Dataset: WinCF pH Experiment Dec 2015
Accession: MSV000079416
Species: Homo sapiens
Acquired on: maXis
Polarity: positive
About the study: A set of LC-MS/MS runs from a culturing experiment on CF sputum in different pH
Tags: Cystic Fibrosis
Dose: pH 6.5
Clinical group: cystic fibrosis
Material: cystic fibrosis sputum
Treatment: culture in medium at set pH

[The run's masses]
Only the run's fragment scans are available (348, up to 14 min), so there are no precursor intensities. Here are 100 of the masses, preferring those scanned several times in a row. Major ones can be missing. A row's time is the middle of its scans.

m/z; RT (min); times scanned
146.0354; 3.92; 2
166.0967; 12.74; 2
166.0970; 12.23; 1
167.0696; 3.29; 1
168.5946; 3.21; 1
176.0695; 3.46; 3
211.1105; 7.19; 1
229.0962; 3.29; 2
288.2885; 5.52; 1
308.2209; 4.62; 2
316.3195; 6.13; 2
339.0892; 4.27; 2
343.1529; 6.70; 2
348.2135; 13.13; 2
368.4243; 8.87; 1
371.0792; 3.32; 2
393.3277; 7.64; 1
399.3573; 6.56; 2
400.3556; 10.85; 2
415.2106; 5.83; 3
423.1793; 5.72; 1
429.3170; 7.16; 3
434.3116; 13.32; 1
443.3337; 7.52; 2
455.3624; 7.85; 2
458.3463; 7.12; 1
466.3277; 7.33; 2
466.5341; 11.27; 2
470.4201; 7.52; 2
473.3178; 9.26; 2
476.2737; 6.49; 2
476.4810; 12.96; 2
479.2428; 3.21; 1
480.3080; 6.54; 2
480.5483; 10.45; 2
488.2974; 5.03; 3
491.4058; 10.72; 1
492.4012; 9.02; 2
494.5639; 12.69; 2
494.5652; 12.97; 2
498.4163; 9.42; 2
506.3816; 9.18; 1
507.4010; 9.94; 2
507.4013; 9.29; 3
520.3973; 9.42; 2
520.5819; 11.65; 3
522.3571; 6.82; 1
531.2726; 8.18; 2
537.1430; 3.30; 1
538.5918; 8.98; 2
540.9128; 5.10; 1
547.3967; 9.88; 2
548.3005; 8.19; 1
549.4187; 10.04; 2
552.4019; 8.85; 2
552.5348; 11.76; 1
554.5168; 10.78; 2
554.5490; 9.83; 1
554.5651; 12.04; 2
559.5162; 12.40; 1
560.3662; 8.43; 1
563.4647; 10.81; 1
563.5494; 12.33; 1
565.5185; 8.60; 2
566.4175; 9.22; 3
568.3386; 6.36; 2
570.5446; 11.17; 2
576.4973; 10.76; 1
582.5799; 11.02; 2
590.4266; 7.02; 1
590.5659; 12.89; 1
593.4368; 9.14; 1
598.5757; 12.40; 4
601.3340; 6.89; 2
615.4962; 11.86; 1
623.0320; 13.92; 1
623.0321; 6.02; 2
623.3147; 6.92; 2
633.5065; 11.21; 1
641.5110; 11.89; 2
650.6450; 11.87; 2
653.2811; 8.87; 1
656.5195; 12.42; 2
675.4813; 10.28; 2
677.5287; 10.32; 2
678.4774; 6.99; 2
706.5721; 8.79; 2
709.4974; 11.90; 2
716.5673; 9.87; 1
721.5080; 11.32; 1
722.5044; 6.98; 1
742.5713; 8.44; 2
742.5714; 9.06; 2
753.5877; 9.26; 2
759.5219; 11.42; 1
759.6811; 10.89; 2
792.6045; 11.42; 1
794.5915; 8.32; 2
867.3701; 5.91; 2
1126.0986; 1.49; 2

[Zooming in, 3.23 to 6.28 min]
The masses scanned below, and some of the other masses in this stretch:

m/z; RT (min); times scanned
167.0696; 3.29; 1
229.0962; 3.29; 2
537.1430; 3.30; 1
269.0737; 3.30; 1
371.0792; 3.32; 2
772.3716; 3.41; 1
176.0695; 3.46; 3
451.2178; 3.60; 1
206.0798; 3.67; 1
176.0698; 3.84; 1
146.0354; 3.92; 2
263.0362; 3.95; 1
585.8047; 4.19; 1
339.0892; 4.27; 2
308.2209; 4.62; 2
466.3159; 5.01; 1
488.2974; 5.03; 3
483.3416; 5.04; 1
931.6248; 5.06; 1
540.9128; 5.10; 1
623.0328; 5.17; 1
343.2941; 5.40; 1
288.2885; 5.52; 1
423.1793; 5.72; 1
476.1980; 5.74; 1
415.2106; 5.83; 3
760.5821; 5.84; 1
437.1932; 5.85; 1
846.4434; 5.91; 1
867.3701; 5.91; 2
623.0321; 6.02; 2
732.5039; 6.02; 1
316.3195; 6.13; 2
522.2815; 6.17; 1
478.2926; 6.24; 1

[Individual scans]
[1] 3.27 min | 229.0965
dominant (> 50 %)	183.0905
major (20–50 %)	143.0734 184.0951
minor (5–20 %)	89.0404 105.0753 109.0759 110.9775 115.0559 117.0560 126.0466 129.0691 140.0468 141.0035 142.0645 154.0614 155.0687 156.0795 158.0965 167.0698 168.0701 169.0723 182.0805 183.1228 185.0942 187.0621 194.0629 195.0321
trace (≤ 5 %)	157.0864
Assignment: C13H13N2O2+; most likely C13H12N2O2 as [M+H]+. No structure assigned. (p = 0.81).
Assigned peaks:
109.0759 = C6H9N2+
129.0691 = C10H9+
142.0645 = C10H8N+ (loss of C3H5NO2)
143.0734 = C10H9N+•
156.0795 = C11H10N+ (loss of C2H3NO2)
158.0965 = C11H12N+ (loss of C2HNO2)
183.0905 = C12H11N2+ (loss of CH2O2)
Candidates for C13H12N2O2 [M+H]+, with the chance of each:
CC1=NC(C(=O)O)Cc2c1[nH]c1ccccc21 0.12
1,4,5,10-tetrahydrophenazine-1-carboxylic acid, O=C(O)C1C=CCC2=C1Nc1ccccc1N2 0.05
something else 0.83

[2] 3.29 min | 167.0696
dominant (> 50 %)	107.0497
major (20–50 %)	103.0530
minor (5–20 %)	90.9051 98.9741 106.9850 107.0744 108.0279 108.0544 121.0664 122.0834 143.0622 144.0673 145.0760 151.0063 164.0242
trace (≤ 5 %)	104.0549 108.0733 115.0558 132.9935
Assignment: C9H11O3+; most likely C9H10O3 as [M+H]+. No structure assigned. (p = 0.95).
Assigned peaks:
103.0530 = C8H7+ (loss of CH2O2 + H2O)
107.0497 = C7H7O+ (loss of C2H4O2)
Candidates for C9H10O3 [M+H]+, with the chance of each:
3-(2-hydroxyphenyl)propanoate, O=C(O)CCc1ccccc1O 0.19
3-(4-hydroxyphenyl)propionic acid, O=C(O)CCc1ccc(O)cc1 0.04
something else 0.77

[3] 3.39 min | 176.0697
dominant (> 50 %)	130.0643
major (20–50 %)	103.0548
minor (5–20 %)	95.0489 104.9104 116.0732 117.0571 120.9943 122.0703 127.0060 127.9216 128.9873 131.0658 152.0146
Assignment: Ion formula probably C10H10NO2+. The call may need more than this one scan. (p = 0.83).
Assigned peaks:
95.0489 = C6H7O+ (loss of C4H3NO)
103.0548 = C8H7+ (loss of C2H3NO2)
117.0571 = C8H7N+•
130.0643 = C9H8N+ (loss of CH2O2)
Candidates for C10H9NO2 [M+H]+, with the chance of each:
Indole-3-acetic acid, O=C(O)Cc1c[nH]c2ccccc12 0.17
3,4-dihydroisoquinoline-1-carboxylic acid, O=C(O)C1=NCCc2ccccc21 0.03
something else 0.80

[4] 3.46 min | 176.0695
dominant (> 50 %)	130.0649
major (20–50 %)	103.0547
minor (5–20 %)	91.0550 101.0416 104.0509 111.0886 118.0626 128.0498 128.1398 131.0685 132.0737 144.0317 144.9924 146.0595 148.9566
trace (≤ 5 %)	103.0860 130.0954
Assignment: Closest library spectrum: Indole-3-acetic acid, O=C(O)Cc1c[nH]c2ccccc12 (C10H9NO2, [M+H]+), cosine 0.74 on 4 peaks; too weak to name it. Ranked ion formulas (unconfirmed): C10H10NO2+ 0.90. If right, neutral C10H9NO2, [M+H]+. Under C10H10NO2+: assigned ions: 146.0595 C9H8NO+, 130.0649 C9H8N+, 128.0498 C9H6N+, 103.0547 C8H7+, 91.0550 C7H7+. Neutral losses: CH2O2 to 130.0649.

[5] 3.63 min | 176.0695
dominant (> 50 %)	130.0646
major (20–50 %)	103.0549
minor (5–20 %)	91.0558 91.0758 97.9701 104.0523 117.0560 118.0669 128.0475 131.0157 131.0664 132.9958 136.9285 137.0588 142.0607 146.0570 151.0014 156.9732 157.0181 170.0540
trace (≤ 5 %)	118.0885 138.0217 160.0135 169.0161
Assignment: Ion formula probably C10H10NO2+. The call may need more than this one scan. (p = 0.66).
Assigned peaks:
103.0549 = C8H7+ (loss of C2H3NO2)
130.0646 = C9H8N+ (loss of CH2O2)
137.0588 = C8H9O2+ (loss of C2HN)
Candidates for C10H9NO2 [M+H]+, with the chance of each:
Indole-3-acetic acid, O=C(O)Cc1c[nH]c2ccccc12 0.44
something else 0.56

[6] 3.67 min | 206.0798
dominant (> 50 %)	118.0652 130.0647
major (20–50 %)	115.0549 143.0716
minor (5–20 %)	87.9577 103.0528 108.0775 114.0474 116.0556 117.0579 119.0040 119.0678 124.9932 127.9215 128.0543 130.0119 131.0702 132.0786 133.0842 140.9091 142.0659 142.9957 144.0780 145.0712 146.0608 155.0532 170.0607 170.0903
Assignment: Formula C11H11NO3, ion [M+H]+. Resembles Indolelactic acid (O=C(O)C(O)Cc1c[nH]c2ccccc12) but not peak for peak; possibly an isomer.
Assigned peaks:
103.0528 = C8H7+
115.0549 = C9H7+ (loss of C2H5NO3)
117.0579 = C8H7N+•
118.0652 = C8H8N+ (loss of C3H4O3)
130.0647 = C9H8N+ (loss of C2H4O3)
143.0716 = C10H9N+•

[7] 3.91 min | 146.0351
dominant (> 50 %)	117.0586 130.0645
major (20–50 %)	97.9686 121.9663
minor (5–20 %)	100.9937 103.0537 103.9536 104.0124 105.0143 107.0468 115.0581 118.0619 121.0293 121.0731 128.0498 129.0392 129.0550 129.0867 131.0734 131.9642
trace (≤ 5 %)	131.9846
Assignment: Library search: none. No confident formula.

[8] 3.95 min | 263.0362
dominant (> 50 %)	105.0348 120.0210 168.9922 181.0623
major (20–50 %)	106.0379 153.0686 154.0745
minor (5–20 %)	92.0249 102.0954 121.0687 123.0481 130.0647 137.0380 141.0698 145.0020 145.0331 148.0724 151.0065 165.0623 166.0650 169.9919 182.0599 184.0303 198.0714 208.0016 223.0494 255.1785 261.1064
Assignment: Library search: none. No confident formula. Fragments with one fitting formula: 141.0698 C11H9+.

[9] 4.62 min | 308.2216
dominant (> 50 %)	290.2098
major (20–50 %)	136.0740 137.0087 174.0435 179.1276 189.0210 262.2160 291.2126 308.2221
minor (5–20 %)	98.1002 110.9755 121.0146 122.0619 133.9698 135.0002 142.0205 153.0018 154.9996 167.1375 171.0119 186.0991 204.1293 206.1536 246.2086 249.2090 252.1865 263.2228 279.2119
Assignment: C18H30NO3+; most likely C18H29NO3 as [M+H]+. No structure assigned. Much of the strong signal is not assigned to this ion.

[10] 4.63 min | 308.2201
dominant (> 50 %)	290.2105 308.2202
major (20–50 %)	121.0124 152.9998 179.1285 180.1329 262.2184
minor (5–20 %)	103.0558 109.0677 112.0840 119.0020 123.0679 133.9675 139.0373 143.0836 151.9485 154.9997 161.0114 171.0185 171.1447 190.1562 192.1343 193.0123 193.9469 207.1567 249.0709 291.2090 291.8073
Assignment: C18H30NO3+; most likely C18H29NO3 as [M+H]+. No structure assigned. Much of the strong signal is not assigned to this ion.

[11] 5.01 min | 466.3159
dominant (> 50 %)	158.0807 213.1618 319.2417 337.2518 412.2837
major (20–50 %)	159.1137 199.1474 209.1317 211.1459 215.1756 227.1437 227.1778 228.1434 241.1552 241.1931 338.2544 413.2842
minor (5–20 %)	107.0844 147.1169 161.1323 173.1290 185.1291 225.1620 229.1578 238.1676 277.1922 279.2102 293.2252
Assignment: Tentative: glycocholic acid (C26H43NO6, [M+H]+), CC(CCC(=O)NCC(=O)O)C1CCC2C3C(O)CC4CC(O)CCC4(C)C3CC(O)C12C, or a close isomer. Could also be glycohyocholic acid (CC(CCC(=O)NCC(=O)O)C1CCC2C3C(O)C(O)C4CC(O)CCC4(C)C3CCC12C).
Assigned peaks:
107.0844 = C8H11+
147.1169 = C11H15+
158.0807 = C7H12NO3+
161.1323 = C12H17+
199.1474 = C15H19+
209.1317 = C16H17+
211.1459 = C16H19+
213.1618 = C16H21+
225.1620 = C17H21+
227.1437 = C16H19O+
227.1778 = C17H23+
229.1578 = C16H21O+
241.1931 = C18H25+
319.2417 = C24H31+
337.2518 = C24H33O+
412.2837 = C26H38NO3+ (loss of 3 H2O)

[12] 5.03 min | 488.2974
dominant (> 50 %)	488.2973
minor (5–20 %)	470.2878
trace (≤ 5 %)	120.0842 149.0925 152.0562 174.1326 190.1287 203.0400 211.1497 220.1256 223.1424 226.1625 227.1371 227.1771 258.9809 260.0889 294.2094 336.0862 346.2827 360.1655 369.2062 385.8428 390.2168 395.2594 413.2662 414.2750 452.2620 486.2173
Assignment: Appears at about the same time as scan 11, and the two masses fit one molecule, C26H43NO6, as [M+H]+ there and [M+Na]+ here. So this ion is probably C26H43NNaO6+.

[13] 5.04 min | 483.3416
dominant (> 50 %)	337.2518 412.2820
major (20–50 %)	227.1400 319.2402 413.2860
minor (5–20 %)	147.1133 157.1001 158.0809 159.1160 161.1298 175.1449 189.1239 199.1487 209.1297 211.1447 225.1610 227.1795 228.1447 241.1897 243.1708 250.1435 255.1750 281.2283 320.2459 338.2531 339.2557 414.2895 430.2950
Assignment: Appears at about the same time as scan 11, and the two masses fit one molecule, C26H43NO6, as [M+H]+ there and [M+NH4]+ here. Formula C26H43NO6, ion [M+NH4]+. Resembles glycocholic acid (CC(CCC(=O)NCC(=O)O)C1CCC2C3C(O)CC4CC(O)CCC4(C)C3CC(O)C12C) but not peak for peak; possibly an isomer.
Assigned peaks:
147.1133 = C6H15N2O2+
157.1001 = C12H13+
158.0809 = C7H12NO3+
159.1160 = C12H15+
199.1487 = C15H19+
211.1447 = C11H19N2O2+
227.1795 = C17H23+
241.1897 = C13H25N2O2+
243.1708 = C12H23N2O3+
255.1750 = C18H23O+
319.2402 = C24H31+
337.2518 = C24H33O+
412.2820 = C26H38NO3+
430.2950 = C26H40NO4+ (loss of 2 H2O + NH3)

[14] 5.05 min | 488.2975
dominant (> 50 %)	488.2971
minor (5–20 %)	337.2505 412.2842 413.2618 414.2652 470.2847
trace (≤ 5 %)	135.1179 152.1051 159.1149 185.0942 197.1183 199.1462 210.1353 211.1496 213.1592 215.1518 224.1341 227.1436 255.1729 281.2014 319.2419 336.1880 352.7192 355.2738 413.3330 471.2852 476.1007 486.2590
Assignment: Elutes with scan 11, and together they fit one molecule, C26H43NO6, as [M+H]+ there and [M+Na]+ here. Tentatively glycocholic acid, CC(CCC(=O)NCC(=O)O)C1CCC2C3C(O)CC4CC(O)CCC4(C)C3CC(O)C12C or a related isomer (C26H43NO6, [M+Na]+). (p = 0.68).
Assigned peaks:
152.1051 = C7H15NNaO+
197.1183 = C14H15N+•
227.1436 = C16H19O+
255.1729 = C18H23O+
319.2419 = C24H31+
412.2842 = C26H38NO3+
413.2618 = C24H38NaO4+ (loss of C2H5NO2)
414.2652 = C25H36NO4+
470.2847 = C26H41NNaO5+ (loss of H2O)
488.2971 = C26H43NNaO6+ (precursor)

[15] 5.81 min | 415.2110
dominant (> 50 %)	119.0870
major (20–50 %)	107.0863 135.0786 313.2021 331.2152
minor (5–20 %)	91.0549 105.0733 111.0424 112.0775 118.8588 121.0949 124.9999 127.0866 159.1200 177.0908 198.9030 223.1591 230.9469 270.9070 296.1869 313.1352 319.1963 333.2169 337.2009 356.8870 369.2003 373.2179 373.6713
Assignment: Ion formula C24H31O6+; adduct and structure open. This scan alone may not settle the call. Much of the strong signal is not assigned to this ion.

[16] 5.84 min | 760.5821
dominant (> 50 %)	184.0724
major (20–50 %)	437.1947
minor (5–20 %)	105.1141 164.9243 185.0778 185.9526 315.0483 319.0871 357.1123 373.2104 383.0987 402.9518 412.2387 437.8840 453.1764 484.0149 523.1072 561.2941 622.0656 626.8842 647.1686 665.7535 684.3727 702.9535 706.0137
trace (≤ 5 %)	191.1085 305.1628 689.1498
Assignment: phosphatidylcholine; PC 34:1; C42H82NO8P; [M+H]+.
Assigned peaks:
184.0724 = C5H15NO4P+
373.2104 = C19H34O5P+

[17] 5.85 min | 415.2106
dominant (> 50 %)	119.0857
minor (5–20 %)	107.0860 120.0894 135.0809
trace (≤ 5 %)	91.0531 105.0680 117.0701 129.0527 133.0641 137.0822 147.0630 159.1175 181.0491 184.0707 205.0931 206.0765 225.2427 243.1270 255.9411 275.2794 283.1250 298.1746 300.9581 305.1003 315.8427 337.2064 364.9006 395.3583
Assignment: C24H31O6+; most likely C24H30O6 as [M+H]+. No structure assigned. (p = 0.81).
Assigned peaks:
107.0860 = C8H11+
119.0857 = C9H11+
133.0641 = C9H9O+
135.0809 = C9H11O+
Candidates, with the chance of each:
Dimethyldibenzylidene sorbitol, Cc1ccc(C2OC3COC(c4ccc(C)c(C)c4)OC3C(C(O)CO)O2)cc1C as [M+H]+ 0.14
COCC(Cc1ccc(OC)c(OC)c1)C(COC)Cc1cc(OC)c2c(c1)OCO2 as [M+H-H2O]+ 0.13
something else 0.73

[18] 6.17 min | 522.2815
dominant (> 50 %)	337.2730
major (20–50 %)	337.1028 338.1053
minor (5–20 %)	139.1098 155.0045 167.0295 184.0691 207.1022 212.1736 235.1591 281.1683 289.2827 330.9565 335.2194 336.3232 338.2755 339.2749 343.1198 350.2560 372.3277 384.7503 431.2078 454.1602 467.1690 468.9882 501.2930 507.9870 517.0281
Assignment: A weak lead: LPS 18:2, C24H44NO9P, [M+H]+. (p = 0.58).
Assigned peaks:
207.1022 = C12H15O3+
335.2194 = C20H31O4+
336.3232 = C22H42NO+
337.1028 = C13H22O8P+
337.2730 = C21H37O3+

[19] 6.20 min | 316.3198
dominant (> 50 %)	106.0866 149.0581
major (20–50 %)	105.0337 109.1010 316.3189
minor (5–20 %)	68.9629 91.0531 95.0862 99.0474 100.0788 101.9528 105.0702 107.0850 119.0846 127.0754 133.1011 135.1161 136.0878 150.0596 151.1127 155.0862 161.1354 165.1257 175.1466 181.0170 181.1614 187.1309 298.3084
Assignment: Ion formula probably C19H42NO2+. This scan alone may not settle the call.

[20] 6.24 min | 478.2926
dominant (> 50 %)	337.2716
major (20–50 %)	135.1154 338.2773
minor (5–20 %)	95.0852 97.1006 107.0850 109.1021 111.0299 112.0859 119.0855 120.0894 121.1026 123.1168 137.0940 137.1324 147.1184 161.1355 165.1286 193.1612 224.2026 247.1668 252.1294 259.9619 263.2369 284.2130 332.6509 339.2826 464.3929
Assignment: Level 3: LPE 18:2 | C23H44NO7P | [M+H]+. The chain is known only by its carbons and double bonds.
Assigned peaks:
95.0852 = C7H11+
97.1006 = C7H13+
107.0850 = C8H11+
119.0855 = C9H11+
123.1168 = C9H15+
135.1154 = C10H15+
137.1324 = C10H17+
247.1668 = C16H23O2+
263.2369 = C18H31O+
337.2716 = C21H37O3+

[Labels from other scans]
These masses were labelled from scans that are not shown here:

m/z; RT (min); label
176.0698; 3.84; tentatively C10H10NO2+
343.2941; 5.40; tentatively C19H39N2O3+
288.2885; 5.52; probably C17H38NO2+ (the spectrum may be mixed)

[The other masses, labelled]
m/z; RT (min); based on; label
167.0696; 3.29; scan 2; probably C9H10O3 [M+H]+
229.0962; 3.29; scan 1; probably C13H12N2O2 [M+H]+
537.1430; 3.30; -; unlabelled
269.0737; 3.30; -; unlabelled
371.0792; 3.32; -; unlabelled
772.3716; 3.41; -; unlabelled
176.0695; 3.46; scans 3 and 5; tentatively C10H10NO2+
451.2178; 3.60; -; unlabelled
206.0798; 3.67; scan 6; tentatively Indolelactic acid or an isomer, C11H11NO3 [M+H]+
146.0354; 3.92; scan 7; unlabelled
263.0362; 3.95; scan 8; unlabelled
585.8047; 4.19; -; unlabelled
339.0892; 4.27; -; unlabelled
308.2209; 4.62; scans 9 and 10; probably C18H29NO3 [M+H]+ (the spectrum may be mixed)
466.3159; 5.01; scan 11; tentatively glycocholic acid or an isomer, C26H43NO6 [M+H]+
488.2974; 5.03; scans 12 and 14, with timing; probably [M+Na]+ of the molecule that gives 466.3159 (tentatively glycocholic acid or an isomer)
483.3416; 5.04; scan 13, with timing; probably [M+NH4]+ of the molecule that gives 466.3159 (tentatively glycocholic acid or an isomer)
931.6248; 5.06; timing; probably [2M+H]+ of the molecule that gives 466.3159 (tentatively glycocholic acid or an isomer)
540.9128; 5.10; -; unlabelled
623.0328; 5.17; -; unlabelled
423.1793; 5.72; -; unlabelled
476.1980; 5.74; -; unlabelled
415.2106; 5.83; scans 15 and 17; probably C24H30O6 [M+H]+
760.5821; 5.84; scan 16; PC 34:1, C42H82NO8P [M+H]+
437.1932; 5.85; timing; probably [M+Na]+ of the molecule that gives 415.2106 (C24H30O6)
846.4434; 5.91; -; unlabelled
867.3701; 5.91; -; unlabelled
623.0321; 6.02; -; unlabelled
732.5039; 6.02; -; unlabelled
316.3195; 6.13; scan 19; tentatively C19H42NO2+
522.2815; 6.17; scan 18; tentatively LPS 18:2, C24H44NO9P [M+H]+
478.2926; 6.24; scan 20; LPE 18:2, C23H44NO7P [M+H]+

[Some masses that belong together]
- At 5.01 min, 4 masses probably come from one molecule, tentatively glycocholic acid or an isomer (C26H43NO6): 466.3159 [M+H]+, 488.2974 [M+Na]+, 483.3416 [M+NH4]+ and 931.6248 [2M+H]+.
- At 5.83 min, 2 masses probably come from one molecule, C24H30O6: 415.2106 [M+H]+ and 437.1932 [M+Na]+.